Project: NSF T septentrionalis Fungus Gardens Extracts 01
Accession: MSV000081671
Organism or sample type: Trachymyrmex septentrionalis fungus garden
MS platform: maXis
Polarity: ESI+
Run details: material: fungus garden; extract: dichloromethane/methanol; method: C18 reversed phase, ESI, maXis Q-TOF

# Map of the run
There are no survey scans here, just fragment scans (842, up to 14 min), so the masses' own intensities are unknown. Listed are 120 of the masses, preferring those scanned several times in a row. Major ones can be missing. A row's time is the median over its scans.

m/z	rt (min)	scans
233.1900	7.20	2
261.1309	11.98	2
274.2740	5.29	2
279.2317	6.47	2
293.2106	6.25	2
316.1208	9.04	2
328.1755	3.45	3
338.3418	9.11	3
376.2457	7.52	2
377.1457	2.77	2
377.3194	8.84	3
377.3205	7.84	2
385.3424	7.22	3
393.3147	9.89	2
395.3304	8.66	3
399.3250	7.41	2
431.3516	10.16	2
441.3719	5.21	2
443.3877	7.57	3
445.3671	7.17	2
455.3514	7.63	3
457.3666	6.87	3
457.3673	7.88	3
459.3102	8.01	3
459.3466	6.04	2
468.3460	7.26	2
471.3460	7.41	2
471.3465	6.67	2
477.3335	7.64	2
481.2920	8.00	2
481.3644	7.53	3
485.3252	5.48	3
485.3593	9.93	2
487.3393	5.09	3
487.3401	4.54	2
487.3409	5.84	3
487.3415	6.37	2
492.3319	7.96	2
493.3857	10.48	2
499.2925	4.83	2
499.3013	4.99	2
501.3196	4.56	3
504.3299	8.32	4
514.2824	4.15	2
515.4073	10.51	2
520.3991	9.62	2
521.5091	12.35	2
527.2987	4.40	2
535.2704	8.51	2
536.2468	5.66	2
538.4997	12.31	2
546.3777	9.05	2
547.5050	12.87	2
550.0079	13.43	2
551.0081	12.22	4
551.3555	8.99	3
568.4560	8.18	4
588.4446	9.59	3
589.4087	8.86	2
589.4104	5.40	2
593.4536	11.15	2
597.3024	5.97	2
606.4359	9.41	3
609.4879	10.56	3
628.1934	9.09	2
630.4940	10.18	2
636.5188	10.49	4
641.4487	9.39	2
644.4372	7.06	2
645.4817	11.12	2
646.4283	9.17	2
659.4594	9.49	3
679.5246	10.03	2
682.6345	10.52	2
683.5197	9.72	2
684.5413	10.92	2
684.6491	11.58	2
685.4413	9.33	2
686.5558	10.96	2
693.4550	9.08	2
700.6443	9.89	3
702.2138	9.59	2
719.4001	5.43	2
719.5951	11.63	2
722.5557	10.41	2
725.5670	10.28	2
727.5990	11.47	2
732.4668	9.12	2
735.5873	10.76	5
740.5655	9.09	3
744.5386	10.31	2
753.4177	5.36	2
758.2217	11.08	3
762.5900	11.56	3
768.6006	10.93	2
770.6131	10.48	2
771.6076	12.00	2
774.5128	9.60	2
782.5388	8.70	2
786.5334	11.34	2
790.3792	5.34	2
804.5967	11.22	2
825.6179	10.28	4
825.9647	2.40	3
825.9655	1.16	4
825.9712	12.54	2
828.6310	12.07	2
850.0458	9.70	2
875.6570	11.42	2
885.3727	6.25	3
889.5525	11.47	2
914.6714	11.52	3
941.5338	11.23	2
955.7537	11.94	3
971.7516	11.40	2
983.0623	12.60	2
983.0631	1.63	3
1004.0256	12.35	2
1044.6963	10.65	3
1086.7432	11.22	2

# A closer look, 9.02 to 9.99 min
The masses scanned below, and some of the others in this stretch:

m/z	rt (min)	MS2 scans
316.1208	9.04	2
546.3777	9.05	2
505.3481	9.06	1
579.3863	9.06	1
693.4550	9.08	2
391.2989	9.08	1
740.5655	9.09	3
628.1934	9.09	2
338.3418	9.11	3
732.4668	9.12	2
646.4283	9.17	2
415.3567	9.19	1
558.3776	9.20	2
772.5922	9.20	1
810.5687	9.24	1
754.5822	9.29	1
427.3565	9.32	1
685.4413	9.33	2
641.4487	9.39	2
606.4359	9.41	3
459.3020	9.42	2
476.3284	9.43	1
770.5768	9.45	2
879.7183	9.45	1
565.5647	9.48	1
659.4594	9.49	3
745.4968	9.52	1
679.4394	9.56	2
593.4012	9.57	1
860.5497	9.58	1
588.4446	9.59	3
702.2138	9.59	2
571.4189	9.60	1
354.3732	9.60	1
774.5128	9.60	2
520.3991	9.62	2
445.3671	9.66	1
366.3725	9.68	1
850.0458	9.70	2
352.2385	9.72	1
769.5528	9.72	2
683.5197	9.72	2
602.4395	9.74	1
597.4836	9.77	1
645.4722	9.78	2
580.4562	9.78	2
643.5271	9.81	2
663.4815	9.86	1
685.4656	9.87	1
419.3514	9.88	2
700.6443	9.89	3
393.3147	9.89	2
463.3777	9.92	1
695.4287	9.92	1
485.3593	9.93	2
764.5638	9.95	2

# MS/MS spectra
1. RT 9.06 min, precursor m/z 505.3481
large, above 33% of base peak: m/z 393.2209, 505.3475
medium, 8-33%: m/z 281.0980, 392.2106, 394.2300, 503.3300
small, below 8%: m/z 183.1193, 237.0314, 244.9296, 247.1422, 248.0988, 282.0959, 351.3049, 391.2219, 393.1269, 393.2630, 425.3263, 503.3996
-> Tentative formulas, best first: C25H49N2O8+ 0.13.

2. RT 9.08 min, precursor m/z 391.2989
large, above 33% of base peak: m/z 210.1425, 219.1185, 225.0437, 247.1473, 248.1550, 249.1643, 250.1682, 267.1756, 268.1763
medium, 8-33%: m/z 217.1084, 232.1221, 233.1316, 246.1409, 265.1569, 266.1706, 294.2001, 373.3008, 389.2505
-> Ion formula probably C28H39O+.

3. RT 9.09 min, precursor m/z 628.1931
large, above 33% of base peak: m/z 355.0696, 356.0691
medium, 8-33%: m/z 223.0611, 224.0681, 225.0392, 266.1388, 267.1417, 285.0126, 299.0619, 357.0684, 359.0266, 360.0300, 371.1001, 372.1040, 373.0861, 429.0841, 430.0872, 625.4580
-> Likely siloxane background ion. Confidence 0.95.

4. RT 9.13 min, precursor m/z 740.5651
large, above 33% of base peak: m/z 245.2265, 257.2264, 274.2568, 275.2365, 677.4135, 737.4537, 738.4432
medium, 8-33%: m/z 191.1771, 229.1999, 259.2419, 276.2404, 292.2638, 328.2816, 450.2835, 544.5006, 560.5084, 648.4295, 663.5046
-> Ion formula probably C42H78NO9+.

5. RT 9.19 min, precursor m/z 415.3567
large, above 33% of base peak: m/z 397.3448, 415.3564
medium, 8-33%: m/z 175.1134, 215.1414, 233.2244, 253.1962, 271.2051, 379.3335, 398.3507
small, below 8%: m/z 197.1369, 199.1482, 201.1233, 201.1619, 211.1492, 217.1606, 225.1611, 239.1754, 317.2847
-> Ion formula probably C28H47O2+. A better scan would help confirm this.

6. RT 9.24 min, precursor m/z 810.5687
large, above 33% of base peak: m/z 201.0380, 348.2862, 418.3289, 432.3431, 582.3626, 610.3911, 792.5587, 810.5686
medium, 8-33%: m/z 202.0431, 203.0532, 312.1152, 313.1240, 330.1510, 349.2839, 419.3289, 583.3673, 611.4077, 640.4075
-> Ion formula probably C43H81NNaO11+. Confidence 0.66.
Peaks:
- 203.0532 = C6H12NaO6+
- 313.1240 = C13H22NaO7+
- 330.1510 = C13H25NNaO7+
- 348.2862 = C20H39NNaO2+
- 418.3289 = C24H45NNaO3+
- 432.3431 = C25H47NNaO3+
- 582.3626 = C29H53NNaO9+
- 610.3911 = C31H57NNaO9+
- 792.5587 = C43H79NNaO10+ (H2O lost)
- 810.5686 = C43H81NNaO11+ (precursor)

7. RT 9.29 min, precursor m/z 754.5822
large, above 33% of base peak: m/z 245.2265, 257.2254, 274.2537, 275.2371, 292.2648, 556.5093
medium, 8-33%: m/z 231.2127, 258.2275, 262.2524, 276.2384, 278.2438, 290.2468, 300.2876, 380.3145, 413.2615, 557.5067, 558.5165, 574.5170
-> Likely formula C43H79NO9 ([M+H]+, ion C43H80NO9+). Confidence 0.94.
Peaks:
- 245.2265 = C18H29+
- 257.2254 = C19H29+
- 262.2524 = C18H32N+
- 274.2537 = C19H32N+
- 275.2371 = C19H31O+
- 290.2468 = C19H32NO+
- 380.3145 = C23H42NO3+
- 556.5093 = C37H66NO2+
- 557.5067 = C41H65+
- 558.5165 = C41H66+•
- 574.5170 = C37H68NO3+

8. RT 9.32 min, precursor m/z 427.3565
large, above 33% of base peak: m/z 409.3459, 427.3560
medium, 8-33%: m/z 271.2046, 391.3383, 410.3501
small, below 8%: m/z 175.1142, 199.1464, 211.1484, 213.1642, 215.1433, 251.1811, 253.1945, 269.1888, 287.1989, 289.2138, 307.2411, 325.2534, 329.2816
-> Ion formula C29H47O2+; adduct and structure open. Confidence 0.99.
Peaks:
- 211.1484 = C16H19+
- 213.1642 = C16H21+
- 215.1433 = C15H19O+
- 253.1945 = C19H25+
- 269.1888 = C19H25O+
- 271.2046 = C19H27O+
- 325.2534 = C23H33O+
- 409.3459 = C29H45O+ (H2O lost)
- 427.3560 = C29H47O2+ (precursor)

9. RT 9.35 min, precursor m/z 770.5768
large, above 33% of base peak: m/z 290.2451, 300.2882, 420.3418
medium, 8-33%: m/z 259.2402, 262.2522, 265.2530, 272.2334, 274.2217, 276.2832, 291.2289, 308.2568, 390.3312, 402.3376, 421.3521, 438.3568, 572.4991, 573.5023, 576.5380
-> Ion formula probably C43H80NO10+. Confidence 0.81.
Peaks:
- 262.2522 = C18H32N+
- 265.2530 = C18H33O+
- 300.2882 = C18H38NO2+
- 308.2568 = C19H34NO2+
- 402.3376 = C26H44NO2+
- 421.3521 = C23H49O6+
- 438.3568 = C26H48NO4+
- 573.5023 = C41H65O+

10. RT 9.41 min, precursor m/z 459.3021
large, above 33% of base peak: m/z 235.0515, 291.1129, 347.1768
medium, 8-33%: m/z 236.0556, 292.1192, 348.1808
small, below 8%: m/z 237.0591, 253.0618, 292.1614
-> Likely formula C28H43O3P ([M+H]+, ion C28H44O3P+). Confidence 0.91. Class: Benzene and substituted derivatives.
Candidates for C28H43O3P [M+H]+, with the chance of each:
- 49% bis(2,4-ditert-butylphenyl) hydrogen phosphite, CC(C)(C)c1ccc(OP(O)Oc2ccc(C(C)(C)C)cc2C(C)(C)C)c(C(C)(C)C)c1
- 3% bis(3,5-ditert-butylphenyl) hydrogen phosphite, CC(C)(C)c1cc(OP(O)Oc2cc(C(C)(C)C)cc(C(C)(C)C)c2)cc(C(C)(C)C)c1
- 3% bis(3,4-ditert-butylphenyl) hydrogen phosphite, CC(C)(C)c1ccc(OP(O)Oc2ccc(C(C)(C)C)c(C(C)(C)C)c2)cc1C(C)(C)C
- 45% other
Peaks:
- 235.0515 = C12H12O3P+
- 291.1129 = C16H20O3P+
- 347.1768 = C20H28O3P+

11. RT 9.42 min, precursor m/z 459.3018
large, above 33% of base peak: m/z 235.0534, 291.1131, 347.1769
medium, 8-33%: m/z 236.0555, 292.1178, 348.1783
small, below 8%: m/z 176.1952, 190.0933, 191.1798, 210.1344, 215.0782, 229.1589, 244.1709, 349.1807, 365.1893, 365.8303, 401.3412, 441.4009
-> Ion formula probably C28H44O3P+. This ion alone may not settle the call. Confidence 0.79.
Peaks:
- 291.1131 = C16H20O3P+
- 347.1769 = C20H28O3P+

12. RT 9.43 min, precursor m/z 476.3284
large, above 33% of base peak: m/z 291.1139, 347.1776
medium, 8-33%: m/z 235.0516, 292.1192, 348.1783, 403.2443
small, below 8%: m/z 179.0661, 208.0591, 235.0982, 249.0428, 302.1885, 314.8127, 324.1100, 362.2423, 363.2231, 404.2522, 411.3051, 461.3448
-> Comes out with scan 10, and together they fit one molecule, C28H43O3P, as [M+H]+ there and [M+NH4]+ here. [M+NH4]+ of C28H43O3P; best candidate, uncertain: bis(2,4-ditert-butylphenyl) hydrogen phosphite, CC(C)(C)c1ccc(OP(O)Oc2ccc(C(C)(C)C)cc2C(C)(C)C)c(C(C)(C)C)c1. Confidence 0.56. Class: Benzene and substituted derivatives.
Candidates for C28H43O3P [M+NH4]+, with the chance of each:
- 56% bis(2,4-ditert-butylphenyl) hydrogen phosphite, CC(C)(C)c1ccc(OP(O)Oc2ccc(C(C)(C)C)cc2C(C)(C)C)c(C(C)(C)C)c1
- 44% other
Peaks:
- 235.0516 = C12H12O3P+
- 291.1139 = C16H20O3P+
- 347.1776 = C20H28O3P+

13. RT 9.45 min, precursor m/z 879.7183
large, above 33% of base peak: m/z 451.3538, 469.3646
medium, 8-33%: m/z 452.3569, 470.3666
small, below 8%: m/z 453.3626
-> Ion formula probably C58H96NaO4+. Confidence 0.88.
Peaks:
- 451.3538 = C29H48NaO2+
- 469.3646 = C29H50NaO3+

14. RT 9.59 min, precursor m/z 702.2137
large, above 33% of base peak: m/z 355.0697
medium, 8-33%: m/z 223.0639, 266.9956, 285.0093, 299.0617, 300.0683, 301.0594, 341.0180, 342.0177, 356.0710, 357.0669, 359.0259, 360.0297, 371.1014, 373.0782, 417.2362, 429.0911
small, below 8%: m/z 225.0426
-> Likely siloxane background ion. Confidence 0.95.

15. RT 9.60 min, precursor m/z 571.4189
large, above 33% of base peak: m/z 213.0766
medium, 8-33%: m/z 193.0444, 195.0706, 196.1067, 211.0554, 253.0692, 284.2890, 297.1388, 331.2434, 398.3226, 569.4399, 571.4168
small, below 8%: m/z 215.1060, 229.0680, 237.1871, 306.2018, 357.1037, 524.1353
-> Likely formula C32H58O8 ([M+H]+, ion C32H59O8+). This ion alone may not settle the call. Confidence 0.72.
Peaks:
- 213.0766 = C10H13O5+
- 215.1060 = C14H15O2+
- 571.4168 = C32H59O8+ (precursor)

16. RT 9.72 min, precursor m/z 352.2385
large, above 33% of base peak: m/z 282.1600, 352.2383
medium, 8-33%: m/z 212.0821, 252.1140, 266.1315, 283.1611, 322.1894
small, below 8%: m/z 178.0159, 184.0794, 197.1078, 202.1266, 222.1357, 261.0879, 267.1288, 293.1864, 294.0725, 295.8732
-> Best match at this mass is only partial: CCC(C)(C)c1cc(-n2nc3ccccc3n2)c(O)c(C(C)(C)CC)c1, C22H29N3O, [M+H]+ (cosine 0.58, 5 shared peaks). Tentative formulas, best first: C22H30N3O+ 0.70. The first would be C22H29N3O as [M+H]+. If C22H30N3O+: fragment formulas: 282.1600 C17H20N3O+, 252.1140 C15H14N3O+, 212.0821 C12H10N3O+.

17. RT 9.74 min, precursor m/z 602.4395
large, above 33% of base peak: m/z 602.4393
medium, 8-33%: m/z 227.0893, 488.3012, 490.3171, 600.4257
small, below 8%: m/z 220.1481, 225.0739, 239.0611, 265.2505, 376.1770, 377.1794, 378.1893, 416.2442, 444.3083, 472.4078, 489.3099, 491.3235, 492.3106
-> Ion formula probably C34H61NNaO6+. A better scan would help confirm this.

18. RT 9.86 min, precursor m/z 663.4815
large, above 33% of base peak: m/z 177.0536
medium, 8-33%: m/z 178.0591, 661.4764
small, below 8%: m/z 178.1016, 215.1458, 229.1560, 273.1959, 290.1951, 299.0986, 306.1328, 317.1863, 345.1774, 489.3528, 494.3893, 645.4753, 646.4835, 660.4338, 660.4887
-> Ion formula probably C39H67O8+. Confidence 0.66.
Candidates for C39H66O8 [M+H]+, with the chance of each:
- 10% COc1cc(C=CC(=O)OCCCCCCCCCCCCCCCCCCCCCCCCCC(=O)OCC(O)CO)ccc1O
- 90% other
Peaks:
- 177.0536 = C10H9O3+

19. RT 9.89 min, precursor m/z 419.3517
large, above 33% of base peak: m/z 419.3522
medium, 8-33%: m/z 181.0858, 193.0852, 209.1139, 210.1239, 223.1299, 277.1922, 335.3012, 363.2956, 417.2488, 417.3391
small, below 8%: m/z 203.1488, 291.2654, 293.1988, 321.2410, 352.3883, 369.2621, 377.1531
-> Ion formula probably C27H47O3+.

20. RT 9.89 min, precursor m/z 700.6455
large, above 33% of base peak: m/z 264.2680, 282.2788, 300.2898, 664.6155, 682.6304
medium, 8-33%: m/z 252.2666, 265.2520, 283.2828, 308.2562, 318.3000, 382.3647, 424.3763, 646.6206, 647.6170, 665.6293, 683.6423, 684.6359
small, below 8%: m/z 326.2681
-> Likely formula C42H85NO6 ([M+H]+, ion C42H86NO6+). Confidence 0.97. Class: Sphingolipids.
Peaks:
- 264.2680 = C18H34N+
- 265.2520 = C18H33O+
- 282.2788 = C18H36NO+
- 300.2898 = C18H38NO2+
- 318.3000 = C18H40NO3+
- 326.2681 = C19H36NO3+

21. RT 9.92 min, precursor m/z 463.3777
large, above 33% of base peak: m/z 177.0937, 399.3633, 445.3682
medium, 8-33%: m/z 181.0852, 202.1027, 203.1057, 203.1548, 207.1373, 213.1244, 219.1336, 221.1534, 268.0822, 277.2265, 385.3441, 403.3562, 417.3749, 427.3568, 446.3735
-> Ion formula C29H51O4+; adduct and structure open. Confidence 0.98.
Candidates for C29H50O4 [M+H]+, with the chance of each:
- 20% Alpha-Tocospiro A, CC(=O)C1(O)C(C)=C(C)C(=O)C12CCC(C)(CCCC(C)CCCC(C)CCCC(C)C)O2
- 8% CC(=O)C12OC(C)(CCCC(C)CCCC(C)CCCC(C)C)CCC1(O)C(=O)C(C)=C2C
- 4% CC1=C(C)C(=O)C2(CCC(C)(CCCC(C)CCCC(C)CCCC(C)C)O2)C(C)(O)C1=O
- 68% other
Peaks:
- 181.0852 = C10H13O3+
- 203.1057 = C13H15O2+
- 207.1373 = C13H19O2+
- 221.1534 = C14H21O2+
- 399.3633 = C28H47O+ (CH2O2 + H2O lost)
- 403.3562 = C27H47O2+ (C2H4O2 lost)
- 427.3568 = C29H47O2+ (2 H2O lost)
- 445.3682 = C29H49O3+ (H2O lost)

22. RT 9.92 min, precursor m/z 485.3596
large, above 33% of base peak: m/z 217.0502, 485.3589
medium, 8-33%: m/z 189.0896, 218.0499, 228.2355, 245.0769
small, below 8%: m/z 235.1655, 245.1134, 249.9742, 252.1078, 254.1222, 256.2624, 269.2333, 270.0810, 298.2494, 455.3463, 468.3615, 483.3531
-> Ion formula C29H50NaO4+; adduct and structure open. This ion alone may not settle the call.

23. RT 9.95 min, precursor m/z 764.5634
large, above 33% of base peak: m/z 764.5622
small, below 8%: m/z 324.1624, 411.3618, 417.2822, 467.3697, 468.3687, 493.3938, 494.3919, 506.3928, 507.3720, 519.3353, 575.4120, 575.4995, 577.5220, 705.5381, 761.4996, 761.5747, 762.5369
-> Ion formula C42H79NNaO9+; adduct and structure open. This ion alone may not settle the call.

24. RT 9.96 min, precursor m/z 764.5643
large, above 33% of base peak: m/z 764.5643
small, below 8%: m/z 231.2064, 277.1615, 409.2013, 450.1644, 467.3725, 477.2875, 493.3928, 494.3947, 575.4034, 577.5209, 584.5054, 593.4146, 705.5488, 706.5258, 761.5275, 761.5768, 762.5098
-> Ion formula C42H79NNaO9+; adduct and structure open. This ion alone may not settle the call.

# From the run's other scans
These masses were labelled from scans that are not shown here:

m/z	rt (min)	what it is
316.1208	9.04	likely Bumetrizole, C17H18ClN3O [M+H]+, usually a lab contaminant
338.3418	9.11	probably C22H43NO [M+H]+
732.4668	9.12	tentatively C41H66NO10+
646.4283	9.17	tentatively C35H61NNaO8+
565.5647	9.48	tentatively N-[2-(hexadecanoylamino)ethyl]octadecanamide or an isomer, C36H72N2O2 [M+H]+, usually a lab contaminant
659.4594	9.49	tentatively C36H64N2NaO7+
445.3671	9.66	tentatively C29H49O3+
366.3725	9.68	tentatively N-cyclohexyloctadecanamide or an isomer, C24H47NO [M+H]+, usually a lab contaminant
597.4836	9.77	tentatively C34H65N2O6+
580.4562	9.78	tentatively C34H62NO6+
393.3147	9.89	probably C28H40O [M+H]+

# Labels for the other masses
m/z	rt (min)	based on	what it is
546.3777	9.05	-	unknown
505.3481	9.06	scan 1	unknown
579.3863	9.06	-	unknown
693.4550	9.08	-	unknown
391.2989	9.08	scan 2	tentatively C28H39O+
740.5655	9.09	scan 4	tentatively C42H78NO9+
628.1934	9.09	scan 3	probably a siloxane background ion
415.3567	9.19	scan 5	tentatively C28H47O2+
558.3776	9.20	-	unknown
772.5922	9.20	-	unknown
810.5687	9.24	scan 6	tentatively C43H81NNaO11+
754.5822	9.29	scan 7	probably C43H79NO9 [M+H]+
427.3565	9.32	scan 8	C29H47O2+
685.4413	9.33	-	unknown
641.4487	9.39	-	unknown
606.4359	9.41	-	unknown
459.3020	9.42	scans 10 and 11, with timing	probably [M+H]+ of the molecule that gives 476.3284 (C28H43O3P), usually a lab contaminant
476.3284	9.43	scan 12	tentatively bis(2,4-ditert-butylphenyl) hydrogen phosphite, C28H43O3P [M+NH4]+, usually a lab contaminant
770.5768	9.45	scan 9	tentatively C43H80NO10+
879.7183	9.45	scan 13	tentatively C58H96NaO4+
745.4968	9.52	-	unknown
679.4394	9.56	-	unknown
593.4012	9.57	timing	probably [M+Na]+ of the molecule that gives 571.4189 (C32H58O8)
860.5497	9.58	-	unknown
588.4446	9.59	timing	probably [M+NH4]+ of the molecule that gives 571.4189 (C32H58O8)
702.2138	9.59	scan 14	probably a siloxane background ion
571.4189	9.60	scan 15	probably C32H58O8 [M+H]+
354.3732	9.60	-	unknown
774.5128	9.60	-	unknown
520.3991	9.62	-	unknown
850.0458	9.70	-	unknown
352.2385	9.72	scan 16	unknown
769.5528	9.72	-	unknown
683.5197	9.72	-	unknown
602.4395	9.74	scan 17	tentatively C34H61NNaO6+
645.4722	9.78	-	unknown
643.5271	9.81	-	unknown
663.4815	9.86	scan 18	tentatively C39H67O8+
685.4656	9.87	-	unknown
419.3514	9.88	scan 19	tentatively C27H47O3+
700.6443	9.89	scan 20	probably C42H85NO6 [M+H]+
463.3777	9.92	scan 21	C29H51O4+
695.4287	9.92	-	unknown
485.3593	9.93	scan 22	probably C29H50NaO4+
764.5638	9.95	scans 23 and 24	probably C42H79NNaO9+

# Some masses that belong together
- At 9.43 min, 2 masses probably come from one molecule, tentatively bis(2,4-ditert-butylphenyl) hydrogen phosphite (C28H43O3P), usually a lab contaminant: 476.3284 [M+NH4]+ and 459.3020 [M+H]+.
- At 9.60 min, 3 masses probably come from one molecule, C32H58O8: 571.4189 [M+H]+, 593.4012 [M+Na]+ and 588.4446 [M+NH4]+.